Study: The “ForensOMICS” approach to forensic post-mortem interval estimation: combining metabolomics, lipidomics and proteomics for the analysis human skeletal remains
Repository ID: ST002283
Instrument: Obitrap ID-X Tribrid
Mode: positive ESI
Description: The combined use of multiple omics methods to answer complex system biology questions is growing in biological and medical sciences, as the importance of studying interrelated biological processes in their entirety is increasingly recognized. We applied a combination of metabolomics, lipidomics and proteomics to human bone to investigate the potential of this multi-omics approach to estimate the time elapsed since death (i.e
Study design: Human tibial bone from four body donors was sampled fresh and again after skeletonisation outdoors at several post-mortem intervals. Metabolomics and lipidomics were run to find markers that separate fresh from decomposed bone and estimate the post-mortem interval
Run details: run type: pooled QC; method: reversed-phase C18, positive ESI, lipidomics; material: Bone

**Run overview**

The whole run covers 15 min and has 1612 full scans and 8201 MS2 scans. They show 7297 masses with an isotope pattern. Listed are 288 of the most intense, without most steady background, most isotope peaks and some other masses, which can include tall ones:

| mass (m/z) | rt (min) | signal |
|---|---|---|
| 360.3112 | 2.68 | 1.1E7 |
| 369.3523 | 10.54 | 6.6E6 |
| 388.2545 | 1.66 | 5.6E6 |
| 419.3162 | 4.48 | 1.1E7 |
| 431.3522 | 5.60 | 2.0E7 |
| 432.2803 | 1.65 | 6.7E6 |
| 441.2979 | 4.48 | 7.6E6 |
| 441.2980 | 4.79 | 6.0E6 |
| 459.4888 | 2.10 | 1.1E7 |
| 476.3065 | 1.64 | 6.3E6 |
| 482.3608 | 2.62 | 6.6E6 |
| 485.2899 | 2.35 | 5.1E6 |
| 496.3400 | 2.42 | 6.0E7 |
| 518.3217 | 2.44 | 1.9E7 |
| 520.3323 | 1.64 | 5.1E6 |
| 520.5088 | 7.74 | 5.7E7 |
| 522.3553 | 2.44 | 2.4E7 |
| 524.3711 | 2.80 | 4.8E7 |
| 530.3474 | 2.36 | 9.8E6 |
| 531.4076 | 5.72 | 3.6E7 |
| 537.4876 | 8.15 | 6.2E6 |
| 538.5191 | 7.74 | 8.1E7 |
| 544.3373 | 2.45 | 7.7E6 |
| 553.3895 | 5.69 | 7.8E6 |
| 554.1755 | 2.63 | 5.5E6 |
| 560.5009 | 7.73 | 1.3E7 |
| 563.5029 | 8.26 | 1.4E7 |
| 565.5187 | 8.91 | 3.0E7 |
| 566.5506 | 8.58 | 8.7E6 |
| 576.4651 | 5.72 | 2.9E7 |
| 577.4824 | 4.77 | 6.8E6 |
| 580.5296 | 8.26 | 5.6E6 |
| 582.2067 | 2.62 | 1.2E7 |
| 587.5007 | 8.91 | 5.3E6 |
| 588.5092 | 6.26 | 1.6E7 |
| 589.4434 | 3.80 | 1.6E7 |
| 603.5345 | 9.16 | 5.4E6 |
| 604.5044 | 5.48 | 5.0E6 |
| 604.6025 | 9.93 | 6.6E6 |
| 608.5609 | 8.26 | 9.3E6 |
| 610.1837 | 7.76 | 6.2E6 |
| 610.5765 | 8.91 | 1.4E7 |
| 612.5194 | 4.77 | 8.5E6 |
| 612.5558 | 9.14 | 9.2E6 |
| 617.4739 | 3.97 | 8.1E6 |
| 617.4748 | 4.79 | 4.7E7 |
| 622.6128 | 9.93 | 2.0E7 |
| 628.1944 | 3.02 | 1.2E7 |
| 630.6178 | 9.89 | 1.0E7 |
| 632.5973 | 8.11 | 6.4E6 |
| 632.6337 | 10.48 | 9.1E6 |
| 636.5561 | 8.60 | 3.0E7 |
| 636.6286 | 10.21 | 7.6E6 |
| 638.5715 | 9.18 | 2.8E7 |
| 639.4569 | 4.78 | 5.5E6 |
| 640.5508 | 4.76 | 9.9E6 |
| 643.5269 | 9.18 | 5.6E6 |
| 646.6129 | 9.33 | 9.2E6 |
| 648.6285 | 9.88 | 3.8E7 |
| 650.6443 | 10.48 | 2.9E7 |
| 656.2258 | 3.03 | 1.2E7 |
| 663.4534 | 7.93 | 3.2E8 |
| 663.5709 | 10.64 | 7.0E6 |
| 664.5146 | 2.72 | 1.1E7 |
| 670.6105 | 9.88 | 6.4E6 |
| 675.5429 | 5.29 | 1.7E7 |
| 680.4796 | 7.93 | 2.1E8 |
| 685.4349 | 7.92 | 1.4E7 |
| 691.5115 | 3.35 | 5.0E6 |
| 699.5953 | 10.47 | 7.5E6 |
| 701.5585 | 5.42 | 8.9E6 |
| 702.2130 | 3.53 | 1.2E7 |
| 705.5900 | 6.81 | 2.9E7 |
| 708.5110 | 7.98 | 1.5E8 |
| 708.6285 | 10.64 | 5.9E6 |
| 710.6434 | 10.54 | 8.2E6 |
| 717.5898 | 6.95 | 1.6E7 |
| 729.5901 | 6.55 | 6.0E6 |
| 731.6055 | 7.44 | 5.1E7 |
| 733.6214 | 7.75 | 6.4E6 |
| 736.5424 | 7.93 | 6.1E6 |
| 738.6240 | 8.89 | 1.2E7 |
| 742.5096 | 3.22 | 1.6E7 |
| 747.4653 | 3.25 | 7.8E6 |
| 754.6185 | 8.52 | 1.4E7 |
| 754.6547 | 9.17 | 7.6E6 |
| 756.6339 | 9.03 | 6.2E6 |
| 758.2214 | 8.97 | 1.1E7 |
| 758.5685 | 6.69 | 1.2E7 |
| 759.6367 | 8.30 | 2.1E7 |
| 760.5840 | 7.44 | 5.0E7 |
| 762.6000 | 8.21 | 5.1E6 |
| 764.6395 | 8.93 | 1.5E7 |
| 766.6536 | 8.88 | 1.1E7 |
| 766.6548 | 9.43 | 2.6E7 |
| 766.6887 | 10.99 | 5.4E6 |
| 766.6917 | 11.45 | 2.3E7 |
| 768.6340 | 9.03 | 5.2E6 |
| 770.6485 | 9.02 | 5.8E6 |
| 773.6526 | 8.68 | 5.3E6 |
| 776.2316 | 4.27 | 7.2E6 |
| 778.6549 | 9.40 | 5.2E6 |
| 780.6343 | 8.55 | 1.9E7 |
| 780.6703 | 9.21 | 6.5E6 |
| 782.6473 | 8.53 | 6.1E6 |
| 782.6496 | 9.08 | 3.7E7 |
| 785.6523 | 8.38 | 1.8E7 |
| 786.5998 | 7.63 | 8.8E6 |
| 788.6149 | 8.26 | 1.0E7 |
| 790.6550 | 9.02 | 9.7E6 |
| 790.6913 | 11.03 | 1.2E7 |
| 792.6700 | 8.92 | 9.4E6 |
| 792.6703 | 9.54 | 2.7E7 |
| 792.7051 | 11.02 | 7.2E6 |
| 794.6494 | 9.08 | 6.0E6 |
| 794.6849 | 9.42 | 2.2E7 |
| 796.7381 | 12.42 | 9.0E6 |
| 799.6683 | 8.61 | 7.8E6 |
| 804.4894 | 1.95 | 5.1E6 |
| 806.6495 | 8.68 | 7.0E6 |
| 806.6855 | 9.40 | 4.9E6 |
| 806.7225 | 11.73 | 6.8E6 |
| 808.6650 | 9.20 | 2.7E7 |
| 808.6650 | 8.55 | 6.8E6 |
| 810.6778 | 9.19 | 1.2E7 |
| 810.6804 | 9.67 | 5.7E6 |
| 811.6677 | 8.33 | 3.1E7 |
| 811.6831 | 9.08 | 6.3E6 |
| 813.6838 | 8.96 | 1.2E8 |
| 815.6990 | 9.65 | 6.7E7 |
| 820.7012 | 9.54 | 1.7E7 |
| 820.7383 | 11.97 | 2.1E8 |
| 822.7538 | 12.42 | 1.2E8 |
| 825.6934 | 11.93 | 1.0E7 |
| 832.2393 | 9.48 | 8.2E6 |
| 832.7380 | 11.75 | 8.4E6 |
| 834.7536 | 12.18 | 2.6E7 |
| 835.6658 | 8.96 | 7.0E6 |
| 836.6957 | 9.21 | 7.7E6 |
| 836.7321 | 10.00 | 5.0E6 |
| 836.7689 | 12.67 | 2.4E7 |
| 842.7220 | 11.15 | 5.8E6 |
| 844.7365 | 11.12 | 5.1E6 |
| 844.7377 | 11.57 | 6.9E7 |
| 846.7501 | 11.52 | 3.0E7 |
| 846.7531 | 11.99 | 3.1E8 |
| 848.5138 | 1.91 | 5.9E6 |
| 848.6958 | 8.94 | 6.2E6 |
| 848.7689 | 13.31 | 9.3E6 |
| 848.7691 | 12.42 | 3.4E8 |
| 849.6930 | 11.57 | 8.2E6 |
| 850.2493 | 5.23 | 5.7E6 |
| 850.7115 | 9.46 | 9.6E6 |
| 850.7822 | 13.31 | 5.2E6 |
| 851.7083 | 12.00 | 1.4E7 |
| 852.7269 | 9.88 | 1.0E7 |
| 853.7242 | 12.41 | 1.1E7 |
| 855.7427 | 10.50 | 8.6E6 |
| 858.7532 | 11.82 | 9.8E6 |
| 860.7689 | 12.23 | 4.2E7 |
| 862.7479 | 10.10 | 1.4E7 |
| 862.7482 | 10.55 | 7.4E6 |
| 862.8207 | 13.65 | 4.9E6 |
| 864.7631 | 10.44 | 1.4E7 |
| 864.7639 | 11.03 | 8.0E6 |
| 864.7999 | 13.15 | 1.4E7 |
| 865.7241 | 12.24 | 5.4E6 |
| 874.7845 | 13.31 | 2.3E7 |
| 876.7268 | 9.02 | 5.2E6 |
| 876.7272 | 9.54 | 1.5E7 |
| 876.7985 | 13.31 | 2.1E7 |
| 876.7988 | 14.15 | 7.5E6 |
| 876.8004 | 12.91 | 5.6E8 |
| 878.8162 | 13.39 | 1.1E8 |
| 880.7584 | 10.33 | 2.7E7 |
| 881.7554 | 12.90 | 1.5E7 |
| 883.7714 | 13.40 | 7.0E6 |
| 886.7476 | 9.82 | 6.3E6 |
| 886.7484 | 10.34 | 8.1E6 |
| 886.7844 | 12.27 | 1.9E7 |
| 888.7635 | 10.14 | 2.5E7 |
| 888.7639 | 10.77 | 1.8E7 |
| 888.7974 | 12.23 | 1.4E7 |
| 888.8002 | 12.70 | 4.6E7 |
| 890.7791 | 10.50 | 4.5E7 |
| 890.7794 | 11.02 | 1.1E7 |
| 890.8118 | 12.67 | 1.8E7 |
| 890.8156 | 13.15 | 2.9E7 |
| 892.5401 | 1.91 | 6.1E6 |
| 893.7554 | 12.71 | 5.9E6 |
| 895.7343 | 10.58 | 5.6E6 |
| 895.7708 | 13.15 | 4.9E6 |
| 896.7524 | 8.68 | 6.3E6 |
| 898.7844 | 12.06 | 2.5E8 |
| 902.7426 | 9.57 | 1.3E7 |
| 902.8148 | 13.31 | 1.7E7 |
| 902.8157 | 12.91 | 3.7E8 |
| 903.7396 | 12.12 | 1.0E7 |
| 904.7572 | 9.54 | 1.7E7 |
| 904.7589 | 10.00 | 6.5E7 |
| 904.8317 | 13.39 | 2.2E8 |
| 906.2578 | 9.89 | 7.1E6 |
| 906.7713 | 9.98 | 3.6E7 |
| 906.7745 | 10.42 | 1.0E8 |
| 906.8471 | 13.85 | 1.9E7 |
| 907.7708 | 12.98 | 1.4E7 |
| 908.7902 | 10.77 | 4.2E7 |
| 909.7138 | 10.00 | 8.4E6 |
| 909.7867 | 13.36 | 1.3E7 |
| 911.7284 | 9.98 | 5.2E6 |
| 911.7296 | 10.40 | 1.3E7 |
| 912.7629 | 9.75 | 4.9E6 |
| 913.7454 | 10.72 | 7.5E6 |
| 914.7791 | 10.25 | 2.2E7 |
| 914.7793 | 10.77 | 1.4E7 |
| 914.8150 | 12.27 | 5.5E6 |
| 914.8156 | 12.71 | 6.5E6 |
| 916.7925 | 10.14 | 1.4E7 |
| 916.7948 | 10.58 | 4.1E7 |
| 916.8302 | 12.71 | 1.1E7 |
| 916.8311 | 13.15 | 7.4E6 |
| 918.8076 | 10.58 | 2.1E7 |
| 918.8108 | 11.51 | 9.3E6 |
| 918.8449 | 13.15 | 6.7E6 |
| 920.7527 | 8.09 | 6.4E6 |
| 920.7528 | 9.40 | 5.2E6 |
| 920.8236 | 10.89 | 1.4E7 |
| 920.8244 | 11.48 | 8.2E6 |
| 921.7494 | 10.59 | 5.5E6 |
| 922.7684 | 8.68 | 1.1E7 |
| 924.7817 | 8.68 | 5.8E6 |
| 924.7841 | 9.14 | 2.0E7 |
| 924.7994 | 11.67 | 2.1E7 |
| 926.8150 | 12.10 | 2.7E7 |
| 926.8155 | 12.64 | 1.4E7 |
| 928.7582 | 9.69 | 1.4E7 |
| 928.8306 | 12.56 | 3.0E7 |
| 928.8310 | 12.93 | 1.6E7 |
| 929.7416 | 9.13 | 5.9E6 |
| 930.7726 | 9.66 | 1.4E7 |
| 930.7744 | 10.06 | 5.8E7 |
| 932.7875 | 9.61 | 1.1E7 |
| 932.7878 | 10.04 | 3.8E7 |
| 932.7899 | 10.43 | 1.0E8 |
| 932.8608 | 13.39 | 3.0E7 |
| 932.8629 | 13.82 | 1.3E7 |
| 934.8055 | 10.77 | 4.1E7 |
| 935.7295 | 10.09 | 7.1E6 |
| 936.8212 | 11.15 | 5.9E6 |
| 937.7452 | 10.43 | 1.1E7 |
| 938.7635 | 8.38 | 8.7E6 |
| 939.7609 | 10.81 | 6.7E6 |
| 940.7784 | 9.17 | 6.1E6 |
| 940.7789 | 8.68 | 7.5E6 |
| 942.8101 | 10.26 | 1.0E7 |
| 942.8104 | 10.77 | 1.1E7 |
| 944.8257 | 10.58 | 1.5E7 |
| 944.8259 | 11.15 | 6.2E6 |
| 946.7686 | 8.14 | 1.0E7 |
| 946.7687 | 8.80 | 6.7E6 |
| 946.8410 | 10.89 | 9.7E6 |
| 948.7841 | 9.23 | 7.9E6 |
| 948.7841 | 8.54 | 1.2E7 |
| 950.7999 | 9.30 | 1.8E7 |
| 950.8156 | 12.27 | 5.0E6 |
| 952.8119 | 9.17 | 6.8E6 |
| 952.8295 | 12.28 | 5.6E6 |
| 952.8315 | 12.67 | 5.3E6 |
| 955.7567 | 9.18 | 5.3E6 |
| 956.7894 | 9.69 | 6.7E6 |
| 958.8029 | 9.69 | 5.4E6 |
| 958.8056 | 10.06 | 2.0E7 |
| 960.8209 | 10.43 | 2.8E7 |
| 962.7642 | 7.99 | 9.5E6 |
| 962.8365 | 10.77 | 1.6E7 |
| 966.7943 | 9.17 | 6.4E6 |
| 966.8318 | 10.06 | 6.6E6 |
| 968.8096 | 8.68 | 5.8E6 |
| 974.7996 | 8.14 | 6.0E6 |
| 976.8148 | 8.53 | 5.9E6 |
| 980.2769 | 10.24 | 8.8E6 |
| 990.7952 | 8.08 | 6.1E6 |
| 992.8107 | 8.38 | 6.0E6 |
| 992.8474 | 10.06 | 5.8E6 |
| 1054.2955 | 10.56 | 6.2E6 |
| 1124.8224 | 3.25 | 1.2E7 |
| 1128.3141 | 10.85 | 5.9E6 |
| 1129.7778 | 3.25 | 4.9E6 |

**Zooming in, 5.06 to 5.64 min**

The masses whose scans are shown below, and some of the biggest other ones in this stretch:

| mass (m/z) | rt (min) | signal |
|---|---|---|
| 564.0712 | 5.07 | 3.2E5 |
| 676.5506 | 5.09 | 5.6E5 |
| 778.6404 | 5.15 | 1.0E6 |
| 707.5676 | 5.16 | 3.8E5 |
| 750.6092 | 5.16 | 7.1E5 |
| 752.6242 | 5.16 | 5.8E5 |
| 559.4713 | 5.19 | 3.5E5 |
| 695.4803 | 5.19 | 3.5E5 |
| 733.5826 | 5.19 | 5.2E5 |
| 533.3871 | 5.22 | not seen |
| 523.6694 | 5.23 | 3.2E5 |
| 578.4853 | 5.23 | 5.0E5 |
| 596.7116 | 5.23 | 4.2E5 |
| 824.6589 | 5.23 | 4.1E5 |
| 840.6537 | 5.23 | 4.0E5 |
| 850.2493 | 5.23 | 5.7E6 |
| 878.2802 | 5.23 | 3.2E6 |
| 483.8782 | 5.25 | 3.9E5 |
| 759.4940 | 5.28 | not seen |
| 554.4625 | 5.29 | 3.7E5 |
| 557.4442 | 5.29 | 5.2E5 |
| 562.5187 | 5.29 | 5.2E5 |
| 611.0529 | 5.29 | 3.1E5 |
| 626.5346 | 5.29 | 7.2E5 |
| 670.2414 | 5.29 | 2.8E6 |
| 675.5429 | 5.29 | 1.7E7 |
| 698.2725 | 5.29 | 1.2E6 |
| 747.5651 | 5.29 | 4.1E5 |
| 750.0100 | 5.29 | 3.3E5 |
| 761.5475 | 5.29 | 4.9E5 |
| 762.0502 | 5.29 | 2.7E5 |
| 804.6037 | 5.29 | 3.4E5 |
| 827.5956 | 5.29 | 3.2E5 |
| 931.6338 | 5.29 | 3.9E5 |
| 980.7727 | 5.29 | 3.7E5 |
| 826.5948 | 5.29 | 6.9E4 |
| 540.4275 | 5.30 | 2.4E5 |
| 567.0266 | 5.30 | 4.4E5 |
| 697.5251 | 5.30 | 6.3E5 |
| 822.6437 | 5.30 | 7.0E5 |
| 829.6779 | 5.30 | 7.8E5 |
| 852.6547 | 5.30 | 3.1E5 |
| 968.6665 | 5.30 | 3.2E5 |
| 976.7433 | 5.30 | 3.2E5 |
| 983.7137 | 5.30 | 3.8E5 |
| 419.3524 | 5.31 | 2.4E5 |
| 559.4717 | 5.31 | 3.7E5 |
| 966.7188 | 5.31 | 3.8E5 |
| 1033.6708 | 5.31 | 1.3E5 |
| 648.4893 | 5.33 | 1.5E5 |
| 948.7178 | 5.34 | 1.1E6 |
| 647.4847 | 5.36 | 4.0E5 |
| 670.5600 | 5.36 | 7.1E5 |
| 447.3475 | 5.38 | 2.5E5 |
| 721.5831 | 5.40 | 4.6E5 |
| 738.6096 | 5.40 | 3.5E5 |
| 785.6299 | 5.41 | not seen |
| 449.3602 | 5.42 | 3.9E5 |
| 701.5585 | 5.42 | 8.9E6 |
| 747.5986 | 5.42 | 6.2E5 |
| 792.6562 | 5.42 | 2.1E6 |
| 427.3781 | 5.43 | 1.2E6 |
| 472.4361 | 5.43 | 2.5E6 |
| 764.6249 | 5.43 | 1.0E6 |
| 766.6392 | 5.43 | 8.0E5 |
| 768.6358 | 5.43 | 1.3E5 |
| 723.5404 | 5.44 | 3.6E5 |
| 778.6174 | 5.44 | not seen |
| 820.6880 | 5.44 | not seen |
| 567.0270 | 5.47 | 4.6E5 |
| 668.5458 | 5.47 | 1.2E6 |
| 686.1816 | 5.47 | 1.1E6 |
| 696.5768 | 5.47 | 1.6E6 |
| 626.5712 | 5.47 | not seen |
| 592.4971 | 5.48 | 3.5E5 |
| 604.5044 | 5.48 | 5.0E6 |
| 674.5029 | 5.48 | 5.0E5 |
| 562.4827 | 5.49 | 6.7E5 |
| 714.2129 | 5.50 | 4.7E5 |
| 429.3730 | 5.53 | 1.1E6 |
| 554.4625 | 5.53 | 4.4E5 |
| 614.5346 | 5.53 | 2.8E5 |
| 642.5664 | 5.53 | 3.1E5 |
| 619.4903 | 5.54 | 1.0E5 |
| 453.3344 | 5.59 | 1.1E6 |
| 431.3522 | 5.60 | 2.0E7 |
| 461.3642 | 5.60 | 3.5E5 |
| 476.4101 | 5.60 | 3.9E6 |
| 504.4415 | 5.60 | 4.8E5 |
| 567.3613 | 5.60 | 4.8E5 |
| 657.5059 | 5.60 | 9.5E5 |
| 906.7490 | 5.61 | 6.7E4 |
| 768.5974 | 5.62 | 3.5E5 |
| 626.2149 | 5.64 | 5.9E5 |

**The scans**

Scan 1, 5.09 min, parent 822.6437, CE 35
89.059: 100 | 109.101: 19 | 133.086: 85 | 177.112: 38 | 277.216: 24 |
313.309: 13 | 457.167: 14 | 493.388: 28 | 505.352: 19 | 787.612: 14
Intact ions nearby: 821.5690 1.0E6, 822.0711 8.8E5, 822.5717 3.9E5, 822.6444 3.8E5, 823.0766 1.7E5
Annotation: By mass alone: 109.101 C8H13+, 89.059 C4H9O2+. Commonly read as 89.059 (polyethylene glycol unit), though other structures fit. The spectrum may be mixed.

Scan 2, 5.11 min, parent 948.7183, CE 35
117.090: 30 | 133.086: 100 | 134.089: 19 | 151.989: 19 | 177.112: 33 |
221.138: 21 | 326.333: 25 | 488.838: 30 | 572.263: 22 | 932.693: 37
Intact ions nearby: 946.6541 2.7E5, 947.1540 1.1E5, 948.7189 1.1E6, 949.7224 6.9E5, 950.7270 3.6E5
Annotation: By mass alone: 117.090 C6H13O2+.

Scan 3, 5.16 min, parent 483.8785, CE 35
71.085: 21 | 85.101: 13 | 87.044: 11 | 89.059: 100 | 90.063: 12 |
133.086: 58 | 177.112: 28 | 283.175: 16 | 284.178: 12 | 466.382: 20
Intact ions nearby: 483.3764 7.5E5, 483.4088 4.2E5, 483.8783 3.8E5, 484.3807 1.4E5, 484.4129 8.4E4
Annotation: By mass alone: 89.059 C4H9O2+, 87.044 C4H7O2+, 85.101 C6H13+, 71.085 C5H11+. Commonly read as 89.059 (polyethylene glycol unit), though other structures fit. The spectrum may be mixed.

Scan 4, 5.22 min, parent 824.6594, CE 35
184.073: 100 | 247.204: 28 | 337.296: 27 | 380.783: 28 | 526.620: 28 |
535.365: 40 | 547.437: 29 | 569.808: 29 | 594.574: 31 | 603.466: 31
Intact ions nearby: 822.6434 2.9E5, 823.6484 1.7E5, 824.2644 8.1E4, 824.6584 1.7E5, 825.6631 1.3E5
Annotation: Not annotated.

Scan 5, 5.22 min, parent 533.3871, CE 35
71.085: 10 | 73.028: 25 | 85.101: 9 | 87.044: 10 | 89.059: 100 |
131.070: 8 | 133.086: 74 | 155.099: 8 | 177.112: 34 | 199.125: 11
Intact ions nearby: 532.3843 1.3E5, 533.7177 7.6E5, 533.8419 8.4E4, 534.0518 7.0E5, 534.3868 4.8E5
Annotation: By mass alone: 89.059 C4H9O2+, 87.044 C4H7O2+, 85.101 C6H13+, 73.028 C3H5O2+, 71.085 C5H11+. Commonly read as 89.059 (polyethylene glycol unit), though other structures fit.

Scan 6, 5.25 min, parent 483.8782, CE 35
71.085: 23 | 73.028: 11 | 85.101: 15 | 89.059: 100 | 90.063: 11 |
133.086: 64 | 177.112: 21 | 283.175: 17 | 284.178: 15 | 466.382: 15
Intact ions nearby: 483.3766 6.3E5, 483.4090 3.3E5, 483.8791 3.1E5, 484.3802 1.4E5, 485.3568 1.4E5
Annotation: By mass alone: 89.059 C4H9O2+, 85.101 C6H13+, 73.028 C3H5O2+, 71.085 C5H11+. Commonly read as 89.059 (polyethylene glycol unit), though other structures fit. The spectrum may be mixed.

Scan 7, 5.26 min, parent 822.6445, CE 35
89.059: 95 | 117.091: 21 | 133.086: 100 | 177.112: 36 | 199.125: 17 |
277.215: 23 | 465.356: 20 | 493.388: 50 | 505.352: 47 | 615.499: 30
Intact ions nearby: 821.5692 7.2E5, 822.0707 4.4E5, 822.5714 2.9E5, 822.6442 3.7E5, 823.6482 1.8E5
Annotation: By mass alone: 117.091 C6H13O2+, 89.059 C4H9O2+. Commonly read as 89.059 (polyethylene glycol unit), though other structures fit. The spectrum may be mixed.

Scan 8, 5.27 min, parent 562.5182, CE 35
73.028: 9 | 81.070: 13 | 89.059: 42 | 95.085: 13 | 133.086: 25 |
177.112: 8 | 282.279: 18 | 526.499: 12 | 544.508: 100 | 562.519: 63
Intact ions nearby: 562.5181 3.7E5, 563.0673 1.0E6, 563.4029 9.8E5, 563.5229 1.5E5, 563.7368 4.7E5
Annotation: Neutral losses: H2O to 544.508. Assigned product ions: 544.508 C36H66NO2+, 282.279 C18H36NO+, 95.085 C7H11+, 81.070 C6H9+. Ion formula probably C36H68NO3+. (p = 0.59) The spectrum may be mixed.

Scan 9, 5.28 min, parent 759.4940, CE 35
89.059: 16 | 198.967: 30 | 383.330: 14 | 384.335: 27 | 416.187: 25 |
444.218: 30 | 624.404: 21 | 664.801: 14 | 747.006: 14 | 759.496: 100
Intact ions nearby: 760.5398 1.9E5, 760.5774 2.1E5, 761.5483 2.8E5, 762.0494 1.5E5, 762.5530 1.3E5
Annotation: By mass alone: 89.059 C4H9O2+. Commonly read as 89.059 (polyethylene glycol unit), though other structures fit.

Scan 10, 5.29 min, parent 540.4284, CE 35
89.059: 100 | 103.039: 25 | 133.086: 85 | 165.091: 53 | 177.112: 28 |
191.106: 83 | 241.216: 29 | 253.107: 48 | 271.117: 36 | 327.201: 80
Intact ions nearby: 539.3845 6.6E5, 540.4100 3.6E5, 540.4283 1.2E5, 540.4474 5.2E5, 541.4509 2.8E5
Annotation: By mass alone: 103.039 C4H7O3+, 89.059 C4H9O2+. Commonly read as 89.059 (polyethylene glycol unit), though other structures fit. The spectrum may be mixed.

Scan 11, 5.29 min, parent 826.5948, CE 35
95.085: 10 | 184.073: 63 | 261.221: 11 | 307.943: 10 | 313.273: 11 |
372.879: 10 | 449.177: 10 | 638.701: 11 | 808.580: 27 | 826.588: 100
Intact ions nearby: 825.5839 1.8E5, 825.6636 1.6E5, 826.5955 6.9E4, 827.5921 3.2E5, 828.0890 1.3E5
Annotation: By mass alone: 95.085 C7H11+. The spectrum may be mixed.

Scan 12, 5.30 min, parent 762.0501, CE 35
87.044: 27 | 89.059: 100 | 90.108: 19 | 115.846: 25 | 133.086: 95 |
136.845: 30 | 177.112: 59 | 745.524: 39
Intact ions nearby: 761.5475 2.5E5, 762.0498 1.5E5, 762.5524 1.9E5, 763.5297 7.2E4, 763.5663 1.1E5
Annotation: By mass alone: 89.059 C4H9O2+, 87.044 C4H7O2+. Commonly read as 89.059 (polyethylene glycol unit), though other structures fit. The spectrum may be mixed.

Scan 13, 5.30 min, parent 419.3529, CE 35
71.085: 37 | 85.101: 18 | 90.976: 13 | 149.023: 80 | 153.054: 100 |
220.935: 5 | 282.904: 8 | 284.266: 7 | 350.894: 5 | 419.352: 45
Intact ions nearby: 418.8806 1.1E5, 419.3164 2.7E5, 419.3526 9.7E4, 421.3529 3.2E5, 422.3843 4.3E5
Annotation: By mass alone: 153.054 C8H9O3+, 85.101 C6H13+, 71.085 C5H11+. The spectrum may be mixed.

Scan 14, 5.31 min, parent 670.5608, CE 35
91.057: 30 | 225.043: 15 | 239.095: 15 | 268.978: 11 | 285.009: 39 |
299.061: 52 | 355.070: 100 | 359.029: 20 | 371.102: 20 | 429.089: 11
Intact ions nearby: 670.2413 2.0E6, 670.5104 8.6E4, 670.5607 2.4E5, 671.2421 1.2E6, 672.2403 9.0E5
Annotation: Reads as siloxane background ion. (p = 0.95) The spectrum may be mixed.

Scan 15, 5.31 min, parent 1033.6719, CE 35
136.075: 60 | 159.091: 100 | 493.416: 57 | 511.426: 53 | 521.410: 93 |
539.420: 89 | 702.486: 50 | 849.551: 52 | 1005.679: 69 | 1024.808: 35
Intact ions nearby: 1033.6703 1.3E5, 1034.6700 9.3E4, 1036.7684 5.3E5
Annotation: Neutral losses: CO to 1005.679. By mass alone: 159.091 C10H11N2+, 136.075 C8H10NO+. Commonly read as 159.091 (tryptophan immonium), 136.075 (tyrosine immonium), though other structures fit.

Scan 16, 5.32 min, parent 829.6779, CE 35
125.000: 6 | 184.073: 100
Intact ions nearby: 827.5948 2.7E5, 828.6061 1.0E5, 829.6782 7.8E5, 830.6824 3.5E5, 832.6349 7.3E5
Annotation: Fragments: 184.073 C5H15NO4P+, 125.000 C2H6O4P+. Ion formula probably C47H94N2O7P+. (p = 0.64)

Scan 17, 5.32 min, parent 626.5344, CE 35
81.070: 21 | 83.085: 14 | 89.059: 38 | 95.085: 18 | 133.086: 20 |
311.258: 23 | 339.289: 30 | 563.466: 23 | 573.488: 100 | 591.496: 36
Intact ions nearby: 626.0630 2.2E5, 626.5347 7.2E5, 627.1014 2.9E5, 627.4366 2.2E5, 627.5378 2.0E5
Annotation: Neutral losses: H2O + NH3 to 591.496. Assigned ions: 591.496 C37H67O5+, 573.488 C37H65O4+, 563.466 C35H63O5+, 339.289 C21H39O3+. Likely formula C37H68O6 ([M+NH4]+, ion C37H72NO6+). (p = 0.96)

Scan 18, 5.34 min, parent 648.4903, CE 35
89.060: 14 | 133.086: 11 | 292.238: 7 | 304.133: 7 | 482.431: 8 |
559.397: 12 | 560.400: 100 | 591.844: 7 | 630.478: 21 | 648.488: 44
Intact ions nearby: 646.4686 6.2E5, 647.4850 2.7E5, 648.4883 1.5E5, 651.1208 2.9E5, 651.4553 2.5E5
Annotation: Neutral losses: H2O to 630.478. By mass alone: 89.060 C4H9O2+.

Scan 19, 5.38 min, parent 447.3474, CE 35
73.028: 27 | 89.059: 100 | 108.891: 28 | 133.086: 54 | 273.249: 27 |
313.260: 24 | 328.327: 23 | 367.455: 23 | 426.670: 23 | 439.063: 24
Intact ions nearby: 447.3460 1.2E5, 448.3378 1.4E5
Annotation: Ion formula probably C28H47O4+. A better scan would help confirm this. Much of the strong signal is not assigned to this ion.

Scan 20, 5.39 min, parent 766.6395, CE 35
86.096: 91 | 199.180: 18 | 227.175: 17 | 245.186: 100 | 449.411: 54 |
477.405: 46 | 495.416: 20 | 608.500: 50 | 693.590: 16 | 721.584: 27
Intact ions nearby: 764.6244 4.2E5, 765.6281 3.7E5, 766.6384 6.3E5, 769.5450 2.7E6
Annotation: By mass alone: 86.096 C5H12N+. Commonly read as 86.096 (leucine or isoleucine immonium), though other structures fit.

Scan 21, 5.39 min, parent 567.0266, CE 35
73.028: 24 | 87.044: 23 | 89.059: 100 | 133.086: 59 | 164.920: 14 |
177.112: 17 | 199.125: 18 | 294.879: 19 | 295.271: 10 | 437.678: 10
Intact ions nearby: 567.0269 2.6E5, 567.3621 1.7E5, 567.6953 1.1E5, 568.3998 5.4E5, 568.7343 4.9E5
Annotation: By mass alone: 89.059 C4H9O2+, 87.044 C4H7O2+, 73.028 C3H5O2+. Commonly read as 89.059 (polyethylene glycol unit), though other structures fit.

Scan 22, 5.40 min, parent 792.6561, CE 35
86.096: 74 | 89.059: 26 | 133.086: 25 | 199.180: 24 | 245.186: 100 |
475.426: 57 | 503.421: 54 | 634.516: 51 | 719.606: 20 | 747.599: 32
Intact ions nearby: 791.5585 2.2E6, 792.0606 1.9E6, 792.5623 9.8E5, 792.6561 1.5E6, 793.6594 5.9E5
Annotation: Neutral losses: C2H7N to 747.599. By mass alone: 89.059 C4H9O2+, 86.096 C5H12N+. Commonly read as 89.059 (polyethylene glycol unit), 86.096 (leucine or isoleucine immonium), though other structures fit. The spectrum may be mixed.

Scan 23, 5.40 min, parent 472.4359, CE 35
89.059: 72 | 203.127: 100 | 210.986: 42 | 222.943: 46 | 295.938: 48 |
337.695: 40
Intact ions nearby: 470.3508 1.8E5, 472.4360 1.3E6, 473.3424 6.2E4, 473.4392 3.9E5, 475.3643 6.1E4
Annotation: Ion formula probably C28H58NO4+.

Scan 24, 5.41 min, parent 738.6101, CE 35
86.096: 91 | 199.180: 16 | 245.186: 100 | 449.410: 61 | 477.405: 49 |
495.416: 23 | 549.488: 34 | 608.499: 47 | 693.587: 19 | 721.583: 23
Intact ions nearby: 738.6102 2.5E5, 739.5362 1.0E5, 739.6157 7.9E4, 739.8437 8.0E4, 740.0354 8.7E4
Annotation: Neutral losses: NH3 to 721.583, CH3NO to 693.587. Assigned product ions: 477.405 C29H53N2O3+, 449.410 C28H53N2O2+, 245.186 C12H25N2O3+, 86.096 C5H12N+. Ion formula probably C41H80N5O6+. (p = 0.52)

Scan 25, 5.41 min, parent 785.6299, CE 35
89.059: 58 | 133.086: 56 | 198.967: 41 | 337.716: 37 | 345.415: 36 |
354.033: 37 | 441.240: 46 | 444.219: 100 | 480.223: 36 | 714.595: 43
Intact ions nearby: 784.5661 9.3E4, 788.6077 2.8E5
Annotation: By mass alone: 89.059 C4H9O2+. Commonly read as 89.059 (polyethylene glycol unit), though other structures fit.

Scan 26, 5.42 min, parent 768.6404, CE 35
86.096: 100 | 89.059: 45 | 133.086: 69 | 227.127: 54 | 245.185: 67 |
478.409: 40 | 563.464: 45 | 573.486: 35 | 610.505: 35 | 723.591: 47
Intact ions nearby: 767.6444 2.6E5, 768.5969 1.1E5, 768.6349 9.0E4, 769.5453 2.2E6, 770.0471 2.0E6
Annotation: By mass alone: 89.059 C4H9O2+, 86.096 C5H12N+. Commonly read as 89.059 (polyethylene glycol unit), 86.096 (leucine or isoleucine immonium), though other structures fit. The spectrum may be mixed.

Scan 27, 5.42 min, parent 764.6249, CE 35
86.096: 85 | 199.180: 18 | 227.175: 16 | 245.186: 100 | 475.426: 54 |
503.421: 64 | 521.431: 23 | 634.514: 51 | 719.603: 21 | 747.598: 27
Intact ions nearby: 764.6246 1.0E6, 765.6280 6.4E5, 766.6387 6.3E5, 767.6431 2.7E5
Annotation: Neutral losses: NH3 to 747.598, CH3NO to 719.603. Fragment formulas: 747.598 C43H79N4O6+, 634.514 C37H68N3O5+, 503.421 C31H55N2O3+, 475.426 C30H55N2O2+, 245.186 C12H25N2O3+, 86.096 C5H12N+. Ion formula probably C43H82N5O6+. (p = 0.52)

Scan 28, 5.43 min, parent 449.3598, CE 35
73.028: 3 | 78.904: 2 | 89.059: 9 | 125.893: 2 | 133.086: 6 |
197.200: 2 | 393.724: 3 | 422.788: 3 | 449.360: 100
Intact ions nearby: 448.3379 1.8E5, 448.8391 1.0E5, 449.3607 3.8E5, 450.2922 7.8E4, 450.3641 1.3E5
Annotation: Likely formula C26H50O4 ([M+Na]+, ion C26H50NaO4+). (p = 0.87) Class: Fatty Acyls. This ion alone may not settle the call.

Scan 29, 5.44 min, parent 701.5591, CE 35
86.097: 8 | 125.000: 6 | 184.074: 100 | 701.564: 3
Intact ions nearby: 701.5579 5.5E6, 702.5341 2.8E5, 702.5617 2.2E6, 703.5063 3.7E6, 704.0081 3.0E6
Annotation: Likely formula C39H77N2O6P ([M+H]+, ion C39H78N2O6P+). (p = 0.93) Class: Sphingolipids. A better scan would help confirm this.

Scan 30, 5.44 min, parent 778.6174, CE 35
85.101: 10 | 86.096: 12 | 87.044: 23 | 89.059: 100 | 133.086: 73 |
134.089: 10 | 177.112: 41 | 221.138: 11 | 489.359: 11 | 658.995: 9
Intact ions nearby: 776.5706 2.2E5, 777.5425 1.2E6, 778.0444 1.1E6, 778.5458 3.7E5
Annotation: By mass alone: 89.059 C4H9O2+, 87.044 C4H7O2+, 86.096 C5H12N+, 85.101 C6H13+. Commonly read as 89.059 (polyethylene glycol unit), though other structures fit.

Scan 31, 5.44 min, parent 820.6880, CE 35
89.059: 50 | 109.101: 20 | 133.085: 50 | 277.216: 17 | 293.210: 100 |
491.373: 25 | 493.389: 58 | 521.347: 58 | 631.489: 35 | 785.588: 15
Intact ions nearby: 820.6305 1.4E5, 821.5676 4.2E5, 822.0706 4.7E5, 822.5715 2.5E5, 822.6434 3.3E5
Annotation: By mass alone: 109.101 C8H13+, 89.059 C4H9O2+. Commonly read as 89.059 (polyethylene glycol unit), though other structures fit.

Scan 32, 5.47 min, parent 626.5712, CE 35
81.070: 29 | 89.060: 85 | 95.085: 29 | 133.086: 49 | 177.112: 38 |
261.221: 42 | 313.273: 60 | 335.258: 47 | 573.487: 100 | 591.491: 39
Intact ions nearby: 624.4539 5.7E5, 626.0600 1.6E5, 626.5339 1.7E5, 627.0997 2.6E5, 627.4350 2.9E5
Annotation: By mass alone: 95.085 C7H11+, 89.060 C4H9O2+, 81.070 C6H9+. Commonly read as 89.060 (polyethylene glycol unit), though other structures fit.

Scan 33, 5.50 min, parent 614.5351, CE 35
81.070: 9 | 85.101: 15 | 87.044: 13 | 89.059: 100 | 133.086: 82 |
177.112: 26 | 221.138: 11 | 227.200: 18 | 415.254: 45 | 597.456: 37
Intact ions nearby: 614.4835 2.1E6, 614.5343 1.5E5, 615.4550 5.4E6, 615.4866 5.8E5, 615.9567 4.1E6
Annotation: By mass alone: 89.059 C4H9O2+, 87.044 C4H7O2+, 85.101 C6H13+, 81.070 C6H9+. Commonly read as 89.059 (polyethylene glycol unit), though other structures fit. The spectrum may be mixed.

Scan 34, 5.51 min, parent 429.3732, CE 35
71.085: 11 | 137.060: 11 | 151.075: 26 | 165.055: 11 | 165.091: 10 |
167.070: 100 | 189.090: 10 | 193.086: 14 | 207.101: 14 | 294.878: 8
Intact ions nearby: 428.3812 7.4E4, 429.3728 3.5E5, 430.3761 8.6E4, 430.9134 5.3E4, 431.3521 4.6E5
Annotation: The ion is C29H49O2+. A better scan would help confirm this. Much of the strong signal is not assigned to this ion.

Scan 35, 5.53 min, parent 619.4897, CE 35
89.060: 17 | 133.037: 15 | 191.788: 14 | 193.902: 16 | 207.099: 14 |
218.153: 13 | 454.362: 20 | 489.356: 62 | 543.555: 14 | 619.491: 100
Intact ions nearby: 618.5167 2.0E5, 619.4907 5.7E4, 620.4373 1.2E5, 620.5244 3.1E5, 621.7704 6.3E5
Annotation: Ion formula probably C36H68NaO6+.

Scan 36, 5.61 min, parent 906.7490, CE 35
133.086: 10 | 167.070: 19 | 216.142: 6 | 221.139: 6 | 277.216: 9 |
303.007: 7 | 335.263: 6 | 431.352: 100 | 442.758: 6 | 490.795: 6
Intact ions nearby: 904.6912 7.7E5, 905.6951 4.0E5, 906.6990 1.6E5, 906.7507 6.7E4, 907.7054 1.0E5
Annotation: Ion formula probably C58H100NO6+. A better scan would help confirm this. (p = 0.85) The spectrum may be mixed.

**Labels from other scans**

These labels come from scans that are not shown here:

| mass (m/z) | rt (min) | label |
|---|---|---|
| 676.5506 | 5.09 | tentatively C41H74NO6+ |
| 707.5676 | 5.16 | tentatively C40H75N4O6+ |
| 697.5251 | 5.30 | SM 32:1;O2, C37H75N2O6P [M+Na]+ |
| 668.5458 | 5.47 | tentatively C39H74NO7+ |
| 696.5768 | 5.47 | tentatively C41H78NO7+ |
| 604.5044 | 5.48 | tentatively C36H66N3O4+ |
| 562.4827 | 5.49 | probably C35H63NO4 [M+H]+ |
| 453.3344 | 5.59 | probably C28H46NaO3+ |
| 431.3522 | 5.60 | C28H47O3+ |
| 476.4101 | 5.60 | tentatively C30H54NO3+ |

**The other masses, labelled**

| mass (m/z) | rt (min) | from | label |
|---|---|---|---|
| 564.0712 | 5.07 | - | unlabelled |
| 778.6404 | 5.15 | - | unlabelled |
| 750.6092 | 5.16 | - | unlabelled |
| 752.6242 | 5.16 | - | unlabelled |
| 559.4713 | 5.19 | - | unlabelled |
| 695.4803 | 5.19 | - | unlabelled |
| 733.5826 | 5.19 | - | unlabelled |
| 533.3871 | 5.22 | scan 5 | unlabelled |
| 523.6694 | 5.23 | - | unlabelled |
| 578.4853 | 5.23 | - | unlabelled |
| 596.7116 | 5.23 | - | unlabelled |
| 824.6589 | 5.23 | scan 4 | unlabelled |
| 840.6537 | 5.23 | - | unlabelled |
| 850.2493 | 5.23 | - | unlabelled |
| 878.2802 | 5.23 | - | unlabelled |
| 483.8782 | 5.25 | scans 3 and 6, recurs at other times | unlabelled (perhaps background, or a peak's tail) |
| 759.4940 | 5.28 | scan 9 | unlabelled |
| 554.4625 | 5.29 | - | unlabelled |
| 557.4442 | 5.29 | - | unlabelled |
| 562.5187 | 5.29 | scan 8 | tentatively C36H68NO3+ (the spectrum may be mixed) |
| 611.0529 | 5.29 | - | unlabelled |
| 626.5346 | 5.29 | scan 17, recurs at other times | probably C37H68O6 [M+NH4]+ (perhaps background, or a peak's tail) |
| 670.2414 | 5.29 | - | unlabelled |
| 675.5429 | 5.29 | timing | probably [M+H]+ of the molecule that gives 697.5251 (SM 32:1;O2) |
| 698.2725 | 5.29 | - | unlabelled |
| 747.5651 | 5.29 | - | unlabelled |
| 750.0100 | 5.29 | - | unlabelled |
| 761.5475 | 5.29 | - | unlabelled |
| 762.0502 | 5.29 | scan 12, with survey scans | probably an isotope peak of 761.5475 |
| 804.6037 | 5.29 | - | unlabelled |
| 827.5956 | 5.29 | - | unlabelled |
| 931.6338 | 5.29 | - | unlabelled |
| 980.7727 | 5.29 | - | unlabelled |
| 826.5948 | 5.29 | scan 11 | unlabelled |
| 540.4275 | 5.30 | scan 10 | unlabelled |
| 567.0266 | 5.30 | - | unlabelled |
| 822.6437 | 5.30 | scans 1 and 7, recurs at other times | unlabelled (perhaps background, or a peak's tail) |
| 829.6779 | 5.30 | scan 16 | tentatively C47H94N2O7P+ |
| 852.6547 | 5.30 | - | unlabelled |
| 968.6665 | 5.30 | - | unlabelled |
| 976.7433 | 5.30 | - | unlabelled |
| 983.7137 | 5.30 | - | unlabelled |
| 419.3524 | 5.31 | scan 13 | unlabelled |
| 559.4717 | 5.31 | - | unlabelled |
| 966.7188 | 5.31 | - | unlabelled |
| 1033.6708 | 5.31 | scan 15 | unlabelled |
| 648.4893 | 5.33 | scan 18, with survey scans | probably an isotope peak of 647.4847 |
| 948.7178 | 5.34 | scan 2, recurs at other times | unlabelled (perhaps background, or a peak's tail) |
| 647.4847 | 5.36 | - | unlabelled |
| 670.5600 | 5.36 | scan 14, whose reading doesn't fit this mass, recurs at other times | unlabelled (perhaps background, or a peak's tail) |
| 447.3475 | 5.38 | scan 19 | tentatively C28H47O4+ (the spectrum may be mixed) |
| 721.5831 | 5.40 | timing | probably an in-source fragment of the molecule that gives 738.6096 (tentatively C41H80N5O6+) |
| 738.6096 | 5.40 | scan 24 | tentatively C41H80N5O6+ |
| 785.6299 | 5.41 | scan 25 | unlabelled |
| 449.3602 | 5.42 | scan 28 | probably C26H50O4 [M+Na]+ |
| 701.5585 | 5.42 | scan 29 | probably C39H77N2O6P [M+H]+ |
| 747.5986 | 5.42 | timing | probably an in-source fragment of the molecule that gives 764.6249 (tentatively C43H82N5O6+) |
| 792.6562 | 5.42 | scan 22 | unlabelled |
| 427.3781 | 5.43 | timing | probably [M+H]+ of the molecule that gives 449.3602 (C26H50O4) |
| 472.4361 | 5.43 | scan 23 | tentatively C28H58NO4+ |
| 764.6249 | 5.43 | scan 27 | tentatively C43H82N5O6+ |
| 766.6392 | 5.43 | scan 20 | unlabelled |
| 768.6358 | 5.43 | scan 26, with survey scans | probably an isotope peak of 766.6392 |
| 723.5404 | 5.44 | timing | probably [M+Na]+ of the molecule that gives 701.5585 (C39H77N2O6P) |
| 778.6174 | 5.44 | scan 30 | unlabelled |
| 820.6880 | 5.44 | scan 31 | unlabelled |
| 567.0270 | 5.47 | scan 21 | unlabelled |
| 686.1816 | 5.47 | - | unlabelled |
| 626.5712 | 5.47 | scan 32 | unlabelled |
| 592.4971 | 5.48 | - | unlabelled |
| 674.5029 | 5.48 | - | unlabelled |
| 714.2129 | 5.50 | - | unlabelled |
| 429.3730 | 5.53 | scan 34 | probably C29H49O2+ (the spectrum may be mixed) |
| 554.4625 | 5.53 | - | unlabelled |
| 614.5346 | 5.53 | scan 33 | unlabelled |
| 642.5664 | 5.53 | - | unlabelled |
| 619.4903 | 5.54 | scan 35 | tentatively C36H68NaO6+ |
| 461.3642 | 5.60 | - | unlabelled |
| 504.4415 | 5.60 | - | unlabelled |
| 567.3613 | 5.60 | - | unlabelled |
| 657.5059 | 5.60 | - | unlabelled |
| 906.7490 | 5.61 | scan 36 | tentatively C58H100NO6+ (the spectrum may be mixed) |
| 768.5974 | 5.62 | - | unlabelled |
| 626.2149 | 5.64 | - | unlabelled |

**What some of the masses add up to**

- At 5.30 min, 2 masses probably come from one molecule, SM 32:1;O2 (C37H75N2O6P): 697.5251 [M+Na]+ and 675.5429 [M+H]+.
- At 5.42 min, 2 masses probably come from one molecule, C39H77N2O6P: 701.5585 [M+H]+ and 723.5404 [M+Na]+.
- At 5.42 min, 2 masses probably come from one molecule, C26H50O4: 449.3602 [M+Na]+ and 427.3781 [M+H]+.